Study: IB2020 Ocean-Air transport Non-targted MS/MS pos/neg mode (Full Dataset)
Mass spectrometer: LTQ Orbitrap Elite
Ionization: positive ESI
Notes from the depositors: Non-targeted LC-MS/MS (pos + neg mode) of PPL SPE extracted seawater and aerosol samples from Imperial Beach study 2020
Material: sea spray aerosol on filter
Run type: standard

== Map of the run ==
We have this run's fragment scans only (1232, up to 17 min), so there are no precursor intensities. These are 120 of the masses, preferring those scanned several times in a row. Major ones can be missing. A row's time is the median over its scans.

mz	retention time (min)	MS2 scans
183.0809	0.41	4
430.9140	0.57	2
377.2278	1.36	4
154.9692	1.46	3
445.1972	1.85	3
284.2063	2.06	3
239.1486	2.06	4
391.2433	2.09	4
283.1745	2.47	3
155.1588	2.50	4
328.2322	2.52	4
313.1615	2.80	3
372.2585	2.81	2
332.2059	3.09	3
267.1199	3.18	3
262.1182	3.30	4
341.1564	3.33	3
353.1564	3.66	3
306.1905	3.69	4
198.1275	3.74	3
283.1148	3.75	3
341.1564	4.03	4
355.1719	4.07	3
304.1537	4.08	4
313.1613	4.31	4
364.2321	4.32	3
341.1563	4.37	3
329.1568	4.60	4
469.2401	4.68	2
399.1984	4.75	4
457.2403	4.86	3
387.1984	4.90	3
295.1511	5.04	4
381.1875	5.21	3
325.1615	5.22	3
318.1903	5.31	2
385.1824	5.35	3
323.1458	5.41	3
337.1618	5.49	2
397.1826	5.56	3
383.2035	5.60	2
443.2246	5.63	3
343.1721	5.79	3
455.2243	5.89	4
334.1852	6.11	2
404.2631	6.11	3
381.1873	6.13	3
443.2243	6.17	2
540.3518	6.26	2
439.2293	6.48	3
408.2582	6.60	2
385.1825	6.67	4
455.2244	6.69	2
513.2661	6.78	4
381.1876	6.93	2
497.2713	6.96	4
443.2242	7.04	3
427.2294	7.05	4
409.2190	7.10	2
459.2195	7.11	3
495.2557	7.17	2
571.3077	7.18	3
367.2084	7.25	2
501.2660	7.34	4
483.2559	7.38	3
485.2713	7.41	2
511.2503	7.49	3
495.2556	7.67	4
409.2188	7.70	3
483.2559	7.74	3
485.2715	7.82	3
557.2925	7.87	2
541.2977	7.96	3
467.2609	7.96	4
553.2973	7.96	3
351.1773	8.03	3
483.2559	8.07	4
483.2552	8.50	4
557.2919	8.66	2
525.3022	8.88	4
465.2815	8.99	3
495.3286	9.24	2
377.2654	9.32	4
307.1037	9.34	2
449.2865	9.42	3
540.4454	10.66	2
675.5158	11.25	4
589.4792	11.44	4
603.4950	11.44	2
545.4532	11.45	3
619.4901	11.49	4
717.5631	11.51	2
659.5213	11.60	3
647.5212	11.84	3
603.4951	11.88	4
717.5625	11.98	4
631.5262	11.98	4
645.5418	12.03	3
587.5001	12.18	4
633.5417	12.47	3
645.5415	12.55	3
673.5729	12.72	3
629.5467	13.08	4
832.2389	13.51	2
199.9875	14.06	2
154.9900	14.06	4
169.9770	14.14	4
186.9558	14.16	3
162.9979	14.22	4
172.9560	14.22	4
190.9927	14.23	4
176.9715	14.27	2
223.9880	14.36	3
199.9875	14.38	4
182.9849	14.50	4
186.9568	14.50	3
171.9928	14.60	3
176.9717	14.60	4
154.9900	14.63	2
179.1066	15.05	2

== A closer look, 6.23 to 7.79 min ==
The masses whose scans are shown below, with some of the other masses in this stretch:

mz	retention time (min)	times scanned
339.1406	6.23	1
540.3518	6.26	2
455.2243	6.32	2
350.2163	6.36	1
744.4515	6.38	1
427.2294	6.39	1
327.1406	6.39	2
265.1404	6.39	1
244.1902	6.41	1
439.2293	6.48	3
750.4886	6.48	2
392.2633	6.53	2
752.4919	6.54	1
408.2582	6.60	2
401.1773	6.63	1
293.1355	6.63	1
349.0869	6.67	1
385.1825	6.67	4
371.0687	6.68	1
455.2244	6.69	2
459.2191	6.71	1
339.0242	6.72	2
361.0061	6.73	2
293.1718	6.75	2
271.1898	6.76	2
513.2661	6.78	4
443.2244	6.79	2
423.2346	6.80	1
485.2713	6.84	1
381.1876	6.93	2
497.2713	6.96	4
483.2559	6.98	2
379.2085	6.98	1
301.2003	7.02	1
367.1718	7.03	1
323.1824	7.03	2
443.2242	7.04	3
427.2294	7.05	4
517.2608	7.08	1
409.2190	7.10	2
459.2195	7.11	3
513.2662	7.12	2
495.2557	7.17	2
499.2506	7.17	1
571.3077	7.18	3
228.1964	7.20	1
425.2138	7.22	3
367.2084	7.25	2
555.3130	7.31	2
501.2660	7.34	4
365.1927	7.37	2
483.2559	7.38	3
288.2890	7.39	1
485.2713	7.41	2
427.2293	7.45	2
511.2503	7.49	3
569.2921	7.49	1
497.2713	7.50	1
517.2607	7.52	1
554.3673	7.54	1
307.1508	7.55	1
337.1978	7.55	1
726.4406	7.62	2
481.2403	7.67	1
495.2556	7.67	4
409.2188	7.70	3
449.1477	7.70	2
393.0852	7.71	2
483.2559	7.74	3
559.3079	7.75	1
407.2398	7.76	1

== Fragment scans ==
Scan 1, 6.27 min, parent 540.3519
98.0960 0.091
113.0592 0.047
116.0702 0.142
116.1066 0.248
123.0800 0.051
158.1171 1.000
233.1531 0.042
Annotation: Ion formula C29H50NO8+; adduct and structure open. Confidence 1.00.
Peak formulas, by exact mass:
  98.0960: C6H12N+
  113.0592: C6H9O2+
  116.0702: C5H10NO2+
  116.1066: C6H14NO+
  123.0800: C8H11O+
  158.1171: C8H16NO2+
  233.1531: C15H21O2+

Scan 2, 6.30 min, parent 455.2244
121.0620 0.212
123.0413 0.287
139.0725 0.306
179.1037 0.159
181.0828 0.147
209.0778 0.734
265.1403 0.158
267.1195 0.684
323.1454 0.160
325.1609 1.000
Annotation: Likely formula C21H36O9 ([M+Na]+, ion C21H36NaO9+). Confidence 0.93.
Peak formulas, by exact mass:
  121.0620: C6H10NaO+
  139.0725: C6H12NaO2+
  179.1037: C9H16NaO2+
  181.0828: C8H14NaO3+
  209.0778: C9H14NaO4+
  265.1403: C13H22NaO4+
  267.1195: C12H20NaO5+
  323.1454: C15H24NaO6+
  325.1609: C15H26NaO6+

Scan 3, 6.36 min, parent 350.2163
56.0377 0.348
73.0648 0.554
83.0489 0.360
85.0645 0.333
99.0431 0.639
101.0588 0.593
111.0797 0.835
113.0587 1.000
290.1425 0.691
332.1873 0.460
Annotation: Tentative composition C16H32NO7+. Confidence 0.58.
Peak formulas, by exact mass:
  73.0648: C4H9O+
  83.0489: C5H7O+
  85.0645: C5H9O+
  99.0431: C5H7O2+
  101.0588: C5H9O2+
  111.0797: C7H11O+
  113.0587: C6H9O2+

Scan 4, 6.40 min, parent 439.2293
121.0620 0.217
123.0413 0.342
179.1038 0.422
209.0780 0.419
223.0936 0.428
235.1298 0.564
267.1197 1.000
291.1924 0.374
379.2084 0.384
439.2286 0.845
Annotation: Likely formula C21H36O8 ([M+Na]+, ion C21H36NaO8+). Confidence 0.95.
Peak formulas, by exact mass:
  121.0620: C6H10NaO+
  179.1038: C9H16NaO2+
  209.0780: C9H14NaO4+
  223.0936: C10H16NaO4+
  235.1298: C12H20NaO3+
  267.1197: C12H20NaO5+
  291.1924: C16H28NaO3+
  379.2084: C19H32NaO6+ (C2H4O2 lost)
  439.2286: precursor

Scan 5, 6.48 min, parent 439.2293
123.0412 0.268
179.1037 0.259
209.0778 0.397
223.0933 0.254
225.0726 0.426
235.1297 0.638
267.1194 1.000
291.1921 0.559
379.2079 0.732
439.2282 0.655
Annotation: Likely formula C21H36O8 ([M+Na]+, ion C21H36NaO8+). Confidence 0.95.
Peak formulas, by exact mass:
  179.1037: C9H16NaO2+
  209.0778: C9H14NaO4+
  223.0933: C10H16NaO4+
  225.0726: C9H14NaO5+
  235.1297: C12H20NaO3+
  267.1194: C12H20NaO5+
  291.1921: C16H28NaO3+
  379.2079: C19H32NaO6+ (C2H4O2 lost)
  439.2282: precursor

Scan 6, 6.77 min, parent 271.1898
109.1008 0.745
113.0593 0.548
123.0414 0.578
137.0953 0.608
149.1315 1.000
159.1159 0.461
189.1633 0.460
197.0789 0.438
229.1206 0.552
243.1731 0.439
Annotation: Ion formula C15H27O4+; adduct and structure open. Confidence 0.96.
Peak formulas, by exact mass:
  109.1008: C8H13+
  113.0593: C6H9O2+
  137.0953: C9H13O+
  149.1315: C11H17+
  159.1159: C12H15+
  189.1633: C14H21+

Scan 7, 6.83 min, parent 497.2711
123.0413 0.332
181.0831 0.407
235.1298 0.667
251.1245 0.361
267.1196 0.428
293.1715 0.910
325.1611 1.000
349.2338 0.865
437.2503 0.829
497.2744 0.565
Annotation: Tentative formulas, best first: C24H42NaO9+ 0.26. Precursor loses C2H4O2 to 437.2503.

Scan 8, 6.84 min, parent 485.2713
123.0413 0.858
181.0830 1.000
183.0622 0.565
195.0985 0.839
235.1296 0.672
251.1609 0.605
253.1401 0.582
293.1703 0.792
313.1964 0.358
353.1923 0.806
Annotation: Likely formula C23H42O9 ([M+Na]+, ion C23H42NaO9+). Confidence 0.80.
Peak formulas, by exact mass:
  181.0830: C8H14NaO3+
  183.0622: C7H12NaO4+
  195.0985: C9H16NaO3+
  235.1296: C12H20NaO3+
  251.1609: C13H24NaO3+
  253.1401: C12H22NaO4+
  293.1703: C15H26NaO4+
  313.1964: C15H30NaO5+
  353.1923: C17H30NaO6+

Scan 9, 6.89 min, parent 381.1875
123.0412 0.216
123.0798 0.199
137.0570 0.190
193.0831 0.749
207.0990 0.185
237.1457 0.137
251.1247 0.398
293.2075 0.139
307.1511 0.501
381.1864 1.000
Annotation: Tentative composition C18H30NaO7+. Confidence 0.62.
Peak formulas, by exact mass:
  123.0798: C8H11O+
  137.0570: C6H10NaO2+
  193.0831: C9H14NaO3+
  207.0990: C10H16NaO3+
  237.1457: C12H22NaO3+
  251.1247: C12H20NaO4+
  293.2075: C16H30NaO3+ (C2O4 lost)
  307.1511: C15H24NaO5+ (C3H6O2 lost)
  381.1864: precursor

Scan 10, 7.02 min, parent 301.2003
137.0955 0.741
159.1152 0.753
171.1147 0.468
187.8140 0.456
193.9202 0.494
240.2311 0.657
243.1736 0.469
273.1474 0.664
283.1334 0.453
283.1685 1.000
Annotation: Tentative composition C16H29O5+. Another ion of the same compound would help confirm this.

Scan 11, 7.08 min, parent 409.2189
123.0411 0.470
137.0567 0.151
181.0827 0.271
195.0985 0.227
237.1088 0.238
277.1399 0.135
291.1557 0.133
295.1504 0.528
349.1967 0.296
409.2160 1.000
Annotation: Likely formula C20H34O7 ([M+Na]+, ion C20H34NaO7+). Confidence 0.80.
Peak formulas, by exact mass:
  137.0567: C6H10NaO2+
  181.0827: C8H14NaO3+
  195.0985: C9H16NaO3+
  237.1088: C11H18NaO4+
  277.1399: C14H22NaO4+
  291.1557: C15H24NaO4+
  295.1504: C14H24NaO5+
  349.1967: C18H30NaO5+ (C2H4O2 lost)
  409.2160: precursor

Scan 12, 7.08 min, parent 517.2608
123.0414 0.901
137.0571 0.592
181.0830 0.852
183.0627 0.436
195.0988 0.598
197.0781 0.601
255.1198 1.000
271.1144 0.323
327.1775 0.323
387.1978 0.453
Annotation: Tentative formulas, best first: C23H42NaO11+ 0.37.

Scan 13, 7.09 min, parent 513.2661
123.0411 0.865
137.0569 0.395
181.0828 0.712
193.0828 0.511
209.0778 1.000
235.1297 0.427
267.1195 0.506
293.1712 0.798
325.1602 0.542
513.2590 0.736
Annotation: Tentative formulas, best first: C24H42NaO10+ 0.31.

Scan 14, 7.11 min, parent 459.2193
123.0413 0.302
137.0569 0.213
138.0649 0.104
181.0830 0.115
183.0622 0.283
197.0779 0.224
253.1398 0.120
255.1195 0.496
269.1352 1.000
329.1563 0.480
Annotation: Tentative composition C20H36NaO10+. Confidence 0.59.
Peak formulas, by exact mass:
  137.0569: C6H10NaO2+
  181.0830: C8H14NaO3+
  183.0622: C7H12NaO4+
  197.0779: C8H14NaO4+
  253.1398: C12H22NaO4+
  255.1195: C11H20NaO5+
  269.1352: C12H22NaO5+
  329.1563: C14H26NaO7+

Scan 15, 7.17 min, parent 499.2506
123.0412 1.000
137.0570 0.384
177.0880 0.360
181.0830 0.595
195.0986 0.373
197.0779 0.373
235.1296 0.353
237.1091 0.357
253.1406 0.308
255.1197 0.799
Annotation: Tentative composition C23H40NaO10+. Another ion of the same compound would help confirm this. Confidence 0.65.
Peak formulas, by exact mass:
  137.0570: C6H10NaO2+
  177.0880: C9H14NaO2+
  181.0830: C8H14NaO3+
  195.0986: C9H16NaO3+
  197.0779: C8H14NaO4+
  235.1296: C12H20NaO3+
  237.1091: C11H18NaO4+
  253.1406: C12H22NaO4+
  255.1197: C11H20NaO5+

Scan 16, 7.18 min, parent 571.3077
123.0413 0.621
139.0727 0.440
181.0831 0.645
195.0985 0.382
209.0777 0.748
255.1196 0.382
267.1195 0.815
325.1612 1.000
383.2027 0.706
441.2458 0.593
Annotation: Tentative formulas, best first: C27H48NaO11+ 0.29.

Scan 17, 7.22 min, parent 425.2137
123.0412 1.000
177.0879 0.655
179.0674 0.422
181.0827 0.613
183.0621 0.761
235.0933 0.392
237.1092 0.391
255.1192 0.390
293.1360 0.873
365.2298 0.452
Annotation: Tentative formulas, best first: C20H34NaO8+ 0.28.

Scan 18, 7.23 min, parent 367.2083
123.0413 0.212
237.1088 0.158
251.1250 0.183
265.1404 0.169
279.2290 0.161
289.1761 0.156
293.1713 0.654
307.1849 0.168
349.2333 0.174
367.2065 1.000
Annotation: Likely formula C18H32O6 ([M+Na]+, ion C18H32NaO6+). Confidence 0.86.
Peak formulas, by exact mass:
  237.1088: C11H18NaO4+
  251.1250: C12H20NaO4+
  265.1404: C13H22NaO4+
  279.2290: C16H32NaO2+ (C2O4 lost)
  289.1761: C16H26NaO3+ (C2H6O3 lost)
  293.1713: C15H26NaO4+ (C3H6O2 lost)
  367.2065: precursor

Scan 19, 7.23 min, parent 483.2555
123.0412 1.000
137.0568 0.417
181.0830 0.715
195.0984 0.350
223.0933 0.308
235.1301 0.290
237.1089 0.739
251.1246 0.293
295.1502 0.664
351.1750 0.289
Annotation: Tentative formulas, best first: C23H40NaO9+ 0.26.

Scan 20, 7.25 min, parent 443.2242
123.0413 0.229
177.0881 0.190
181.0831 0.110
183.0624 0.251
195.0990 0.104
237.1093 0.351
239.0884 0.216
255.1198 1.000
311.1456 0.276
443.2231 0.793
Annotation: Tentative composition C20H36NaO9+. Another ion of the same compound would help confirm this. Confidence 0.78.
Peak formulas, by exact mass:
  177.0881: C9H14NaO2+
  181.0831: C8H14NaO3+
  183.0624: C7H12NaO4+
  195.0990: C9H16NaO3+
  237.1093: C11H18NaO4+
  239.0884: C10H16NaO5+
  255.1198: C11H20NaO5+
  311.1456: C14H24NaO6+
  443.2231: precursor

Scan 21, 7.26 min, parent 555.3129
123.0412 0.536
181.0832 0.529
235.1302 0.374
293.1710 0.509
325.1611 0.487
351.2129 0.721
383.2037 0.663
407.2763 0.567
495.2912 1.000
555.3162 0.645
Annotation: Tentative formulas, best first: C27H48NaO10+ 0.13. Precursor loses C2H4O2 to 495.2912.

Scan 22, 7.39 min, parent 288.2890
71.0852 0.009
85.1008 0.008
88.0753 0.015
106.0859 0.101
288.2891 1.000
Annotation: Ion formula C17H38NO2+; adduct and structure open. Confidence 1.00.
Peak formulas, by exact mass:
  71.0852: C5H11+
  85.1008: C6H13+
  288.2891: precursor

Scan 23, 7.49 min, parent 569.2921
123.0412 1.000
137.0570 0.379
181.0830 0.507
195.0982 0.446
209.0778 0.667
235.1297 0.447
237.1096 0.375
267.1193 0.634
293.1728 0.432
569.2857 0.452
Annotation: Tentative formulas, best first: C27H46NaO11+ 0.30.

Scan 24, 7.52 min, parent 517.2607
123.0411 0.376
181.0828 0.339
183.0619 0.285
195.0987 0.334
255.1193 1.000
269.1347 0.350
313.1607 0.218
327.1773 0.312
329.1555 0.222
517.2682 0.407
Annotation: Tentative formulas, best first: C23H42NaO11+ 0.41.

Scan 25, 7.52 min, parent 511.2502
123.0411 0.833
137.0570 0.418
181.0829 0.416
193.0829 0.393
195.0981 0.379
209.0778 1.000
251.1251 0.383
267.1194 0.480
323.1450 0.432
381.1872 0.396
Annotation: Tentative composition C22H35N6O8+. The call may need more than this one scan. Confidence 0.75.
Ranked candidates for C22H34N6O8 [M+H]+:
  CC(NC(=O)C1CCCN1C(=O)CNC(=O)C1CC(O)CN1C(=O)C1CCCN1C(=O)CN)C(=O)O: 0.52
  other: 0.48
Peak formulas, by exact mass:
  181.0829: C6H9N6O+
  193.0829: C7H9N6O+
  195.0981: C7H11N6O+
  209.0778: C7H9N6O2+
  251.1251: C10H15N6O2+
  267.1194: C10H15N6O3+
  381.1872: C16H25N6O5+

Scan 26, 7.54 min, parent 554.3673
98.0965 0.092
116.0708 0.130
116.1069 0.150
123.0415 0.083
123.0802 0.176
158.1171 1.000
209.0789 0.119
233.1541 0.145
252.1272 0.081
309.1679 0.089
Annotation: Likely formula C30H51NO8 ([M+H]+, ion C30H52NO8+). Confidence 0.77.
Ranked candidates for C30H51NO8 [M+H]+:
  CCC1OC(=O)CC(O)C(C)C(OC2OC(C)CC(N(C)C)C2O)C(C)CC(C)C(=O)C=CC2(C)OC2C1C: 0.28
  Izenamicin B2, CCC1OC(=O)CC(O)C(C)C(OC2OC(C)CC(N(C)C)C2O)C(C)CC(C)C(=O)C=CC(C)=CC1CO: 0.25
  CCC1OC(=O)C(C)=CC(C)C(OC2OC(C)CC(N(C)C)C2O)C(C)(OC)CC(C)C(=O)C(C)=CC1(C)O: 0.12
  CCC1OC(=O)C(C)C(O)C(C)C(OC2OC(C)CC(N(C)C)C2O)C(C)(OC)CC(C)=C2OC1(C)C=C2C: 0.04
  other: 0.31
Peak formulas, by exact mass:
  98.0965: C6H12N+
  116.0708: C5H10NO2+
  116.1069: C6H14NO+
  123.0802: C8H11O+
  158.1171: C8H16NO2+
  309.1679: C17H25O5+

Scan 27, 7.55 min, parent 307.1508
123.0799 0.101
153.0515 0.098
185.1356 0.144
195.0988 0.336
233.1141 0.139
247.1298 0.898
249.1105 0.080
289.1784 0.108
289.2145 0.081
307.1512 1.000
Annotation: Likely formula C15H24O5 ([M+Na]+, ion C15H24NaO5+). Confidence 1.00.
Ranked candidates for C15H24O5 [M+Na]+:
  Dihydroartemisinin, CC1CCC2C(C)C(O)OC3OC4(C)CCC1C32OO4: 0.44
  other: 0.56
Peak formulas, by exact mass:
  123.0799: C8H11O+
  153.0515: C6H10NaO3+
  195.0988: C9H16NaO3+
  233.1141: C12H18NaO3+ (C3H6O2 lost)
  247.1298: C13H20NaO3+ (C2H4O2 lost)
  307.1512: precursor

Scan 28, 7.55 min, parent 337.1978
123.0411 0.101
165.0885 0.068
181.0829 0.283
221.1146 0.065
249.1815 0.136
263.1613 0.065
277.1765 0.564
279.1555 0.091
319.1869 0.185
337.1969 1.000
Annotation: Likely formula C17H30O5 ([M+Na]+, ion C17H30NaO5+). Confidence 0.99.
Peak formulas, by exact mass:
  165.0885: C8H14NaO2+
  181.0829: C8H14NaO3+
  221.1146: C11H18NaO3+
  249.1815: C14H26NaO2+ (C3H4O3 lost)
  263.1613: C14H24NaO3+ (C3H6O2 lost)
  277.1765: C15H26NaO3+ (C2H4O2 lost)
  279.1555: C14H24NaO4+ (C3H6O lost)
  319.1869: C17H28NaO4+ (H2O lost)
  337.1969: precursor

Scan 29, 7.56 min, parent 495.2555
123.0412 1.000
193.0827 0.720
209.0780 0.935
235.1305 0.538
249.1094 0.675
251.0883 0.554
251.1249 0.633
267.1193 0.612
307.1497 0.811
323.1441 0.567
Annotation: Tentative formulas, best first: C24H40NaO9+ 0.29.

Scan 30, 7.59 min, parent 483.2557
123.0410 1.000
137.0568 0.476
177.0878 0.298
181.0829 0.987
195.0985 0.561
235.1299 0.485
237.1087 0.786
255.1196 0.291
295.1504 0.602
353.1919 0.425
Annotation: Tentative composition C23H40NaO9+. A better scan would help confirm this. Confidence 0.72.
Peak formulas, by exact mass:
  137.0568: C6H10NaO2+
  177.0878: C9H14NaO2+
  181.0829: C8H14NaO3+
  195.0985: C9H16NaO3+
  235.1299: C12H20NaO3+
  237.1087: C11H18NaO4+
  255.1196: C11H20NaO5+
  295.1504: C14H24NaO5+
  353.1919: C17H30NaO6+

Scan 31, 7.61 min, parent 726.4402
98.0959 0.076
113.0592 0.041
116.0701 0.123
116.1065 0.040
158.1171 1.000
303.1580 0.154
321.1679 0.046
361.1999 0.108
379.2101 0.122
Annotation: Ion formula C38H64NO12+; adduct and structure open. Confidence 0.99.
Peak formulas, by exact mass:
  98.0959: C6H12N+
  113.0592: C6H9O2+
  116.0701: C5H10NO2+
  116.1065: C6H14NO+
  158.1171: C8H16NO2+
  303.1580: C18H23O4+
  321.1679: C18H25O5+
  361.1999: C21H29O5+
  379.2101: C21H31O6+

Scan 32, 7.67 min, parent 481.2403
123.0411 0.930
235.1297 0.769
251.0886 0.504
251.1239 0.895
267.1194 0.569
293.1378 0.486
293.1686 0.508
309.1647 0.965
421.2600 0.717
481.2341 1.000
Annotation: No annotation.

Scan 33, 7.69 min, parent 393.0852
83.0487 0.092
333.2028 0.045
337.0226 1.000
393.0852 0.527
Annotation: Precursor loses C4H8 to 337.0226. By mass alone: 83.0487 C5H7O+.

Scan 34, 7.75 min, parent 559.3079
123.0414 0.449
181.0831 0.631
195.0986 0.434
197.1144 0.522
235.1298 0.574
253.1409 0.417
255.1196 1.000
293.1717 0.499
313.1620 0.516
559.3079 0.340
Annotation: Tentative composition C26H48NaO11+. Another ion of the same compound would help confirm this. Confidence 0.73.
Peak formulas, by exact mass:
  181.0831: C8H14NaO3+
  195.0986: C9H16NaO3+
  197.1144: C9H18NaO3+
  235.1298: C12H20NaO3+
  253.1409: C12H22NaO4+
  255.1196: C11H20NaO5+
  293.1717: C15H26NaO4+
  313.1620: C14H26NaO6+
  559.3079: precursor

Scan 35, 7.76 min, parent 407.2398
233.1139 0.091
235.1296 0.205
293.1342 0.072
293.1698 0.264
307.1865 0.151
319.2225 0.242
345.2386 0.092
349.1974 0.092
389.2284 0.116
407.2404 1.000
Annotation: Likely formula C21H36O6 ([M+Na]+, ion C21H36NaO6+). Confidence 0.79.
Peak formulas, by exact mass:
  233.1139: C12H18NaO3+
  235.1296: C12H20NaO3+
  293.1342: C14H22NaO5+
  307.1865: C16H28NaO4+
  319.2225: C18H32NaO3+ (C3H4O3 lost)
  345.2386: C20H34NaO3+ (CH2O3 lost)
  349.1974: C18H30NaO5+ (C3H6O lost)
  389.2284: C21H34NaO5+ (H2O lost)
  407.2404: precursor

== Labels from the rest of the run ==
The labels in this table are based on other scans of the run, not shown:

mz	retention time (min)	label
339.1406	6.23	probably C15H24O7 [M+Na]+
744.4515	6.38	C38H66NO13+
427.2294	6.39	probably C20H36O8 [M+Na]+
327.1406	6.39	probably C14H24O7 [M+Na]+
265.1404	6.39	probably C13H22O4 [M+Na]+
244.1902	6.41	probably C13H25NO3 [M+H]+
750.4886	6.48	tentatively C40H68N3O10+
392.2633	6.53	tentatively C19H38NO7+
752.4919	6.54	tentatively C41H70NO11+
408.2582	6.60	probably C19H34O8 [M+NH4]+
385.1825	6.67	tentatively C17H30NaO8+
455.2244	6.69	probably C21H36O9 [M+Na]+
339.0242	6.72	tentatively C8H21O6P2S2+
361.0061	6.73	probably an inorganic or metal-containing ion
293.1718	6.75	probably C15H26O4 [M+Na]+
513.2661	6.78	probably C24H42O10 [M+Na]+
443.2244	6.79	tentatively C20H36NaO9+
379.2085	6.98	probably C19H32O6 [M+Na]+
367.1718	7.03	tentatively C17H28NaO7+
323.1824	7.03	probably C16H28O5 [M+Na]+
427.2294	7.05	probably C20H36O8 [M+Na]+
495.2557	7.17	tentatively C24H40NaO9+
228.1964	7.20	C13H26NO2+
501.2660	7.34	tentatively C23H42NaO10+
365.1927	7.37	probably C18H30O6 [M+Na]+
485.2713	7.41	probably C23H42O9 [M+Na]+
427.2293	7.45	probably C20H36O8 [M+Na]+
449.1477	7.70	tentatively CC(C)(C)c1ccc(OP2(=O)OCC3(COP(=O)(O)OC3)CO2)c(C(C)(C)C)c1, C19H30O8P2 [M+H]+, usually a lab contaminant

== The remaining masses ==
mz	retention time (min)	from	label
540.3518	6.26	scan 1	C29H50NO8+
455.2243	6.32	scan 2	probably C21H36O9 [M+Na]+
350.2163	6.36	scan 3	tentatively C16H32NO7+
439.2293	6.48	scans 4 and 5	probably C21H36O8 [M+Na]+
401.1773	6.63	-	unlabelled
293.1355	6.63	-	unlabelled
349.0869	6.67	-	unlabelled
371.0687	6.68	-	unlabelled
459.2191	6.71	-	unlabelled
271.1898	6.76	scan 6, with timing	probably [M+H]+ of the molecule that gives 293.1718 (C15H26O4)
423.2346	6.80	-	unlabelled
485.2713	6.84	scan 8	probably C23H42O9 [M+Na]+
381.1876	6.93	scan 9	tentatively C18H30NaO7+
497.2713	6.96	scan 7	unlabelled
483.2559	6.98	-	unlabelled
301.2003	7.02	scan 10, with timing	probably [M+H]+ of the molecule that gives 323.1824 (C16H28O5)
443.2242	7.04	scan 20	tentatively C20H36NaO9+
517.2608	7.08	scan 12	unlabelled
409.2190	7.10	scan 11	probably C20H34O7 [M+Na]+
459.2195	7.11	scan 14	tentatively C20H36NaO10+
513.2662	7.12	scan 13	unlabelled
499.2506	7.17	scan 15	tentatively C23H40NaO10+
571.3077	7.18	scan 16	unlabelled
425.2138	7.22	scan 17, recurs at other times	unlabelled (perhaps background, or a peak's tail)
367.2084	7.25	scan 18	probably C18H32O6 [M+Na]+
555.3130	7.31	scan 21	unlabelled
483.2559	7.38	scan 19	unlabelled
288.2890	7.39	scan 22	C17H38NO2+
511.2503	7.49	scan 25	tentatively C22H35N6O8+
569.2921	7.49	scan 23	unlabelled
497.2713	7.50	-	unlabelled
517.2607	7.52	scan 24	unlabelled
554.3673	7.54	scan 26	probably C30H51NO8 [M+H]+
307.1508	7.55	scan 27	probably C15H24O5 [M+Na]+
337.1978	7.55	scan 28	probably C17H30O5 [M+Na]+
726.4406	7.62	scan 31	C38H64NO12+
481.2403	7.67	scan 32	unlabelled
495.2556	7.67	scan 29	unlabelled
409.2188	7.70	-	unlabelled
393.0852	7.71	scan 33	unlabelled
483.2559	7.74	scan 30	tentatively C23H40NaO9+
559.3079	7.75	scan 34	tentatively C26H48NaO11+
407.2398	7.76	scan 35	probably C21H36O6 [M+Na]+

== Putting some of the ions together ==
- At 6.75 min, 2 masses probably come from one molecule, C15H26O4: 293.1718 [M+Na]+ and 271.1898 [M+H]+.
- At 7.03 min, 2 masses probably come from one molecule, C16H28O5: 323.1824 [M+Na]+ and 301.2003 [M+H]+.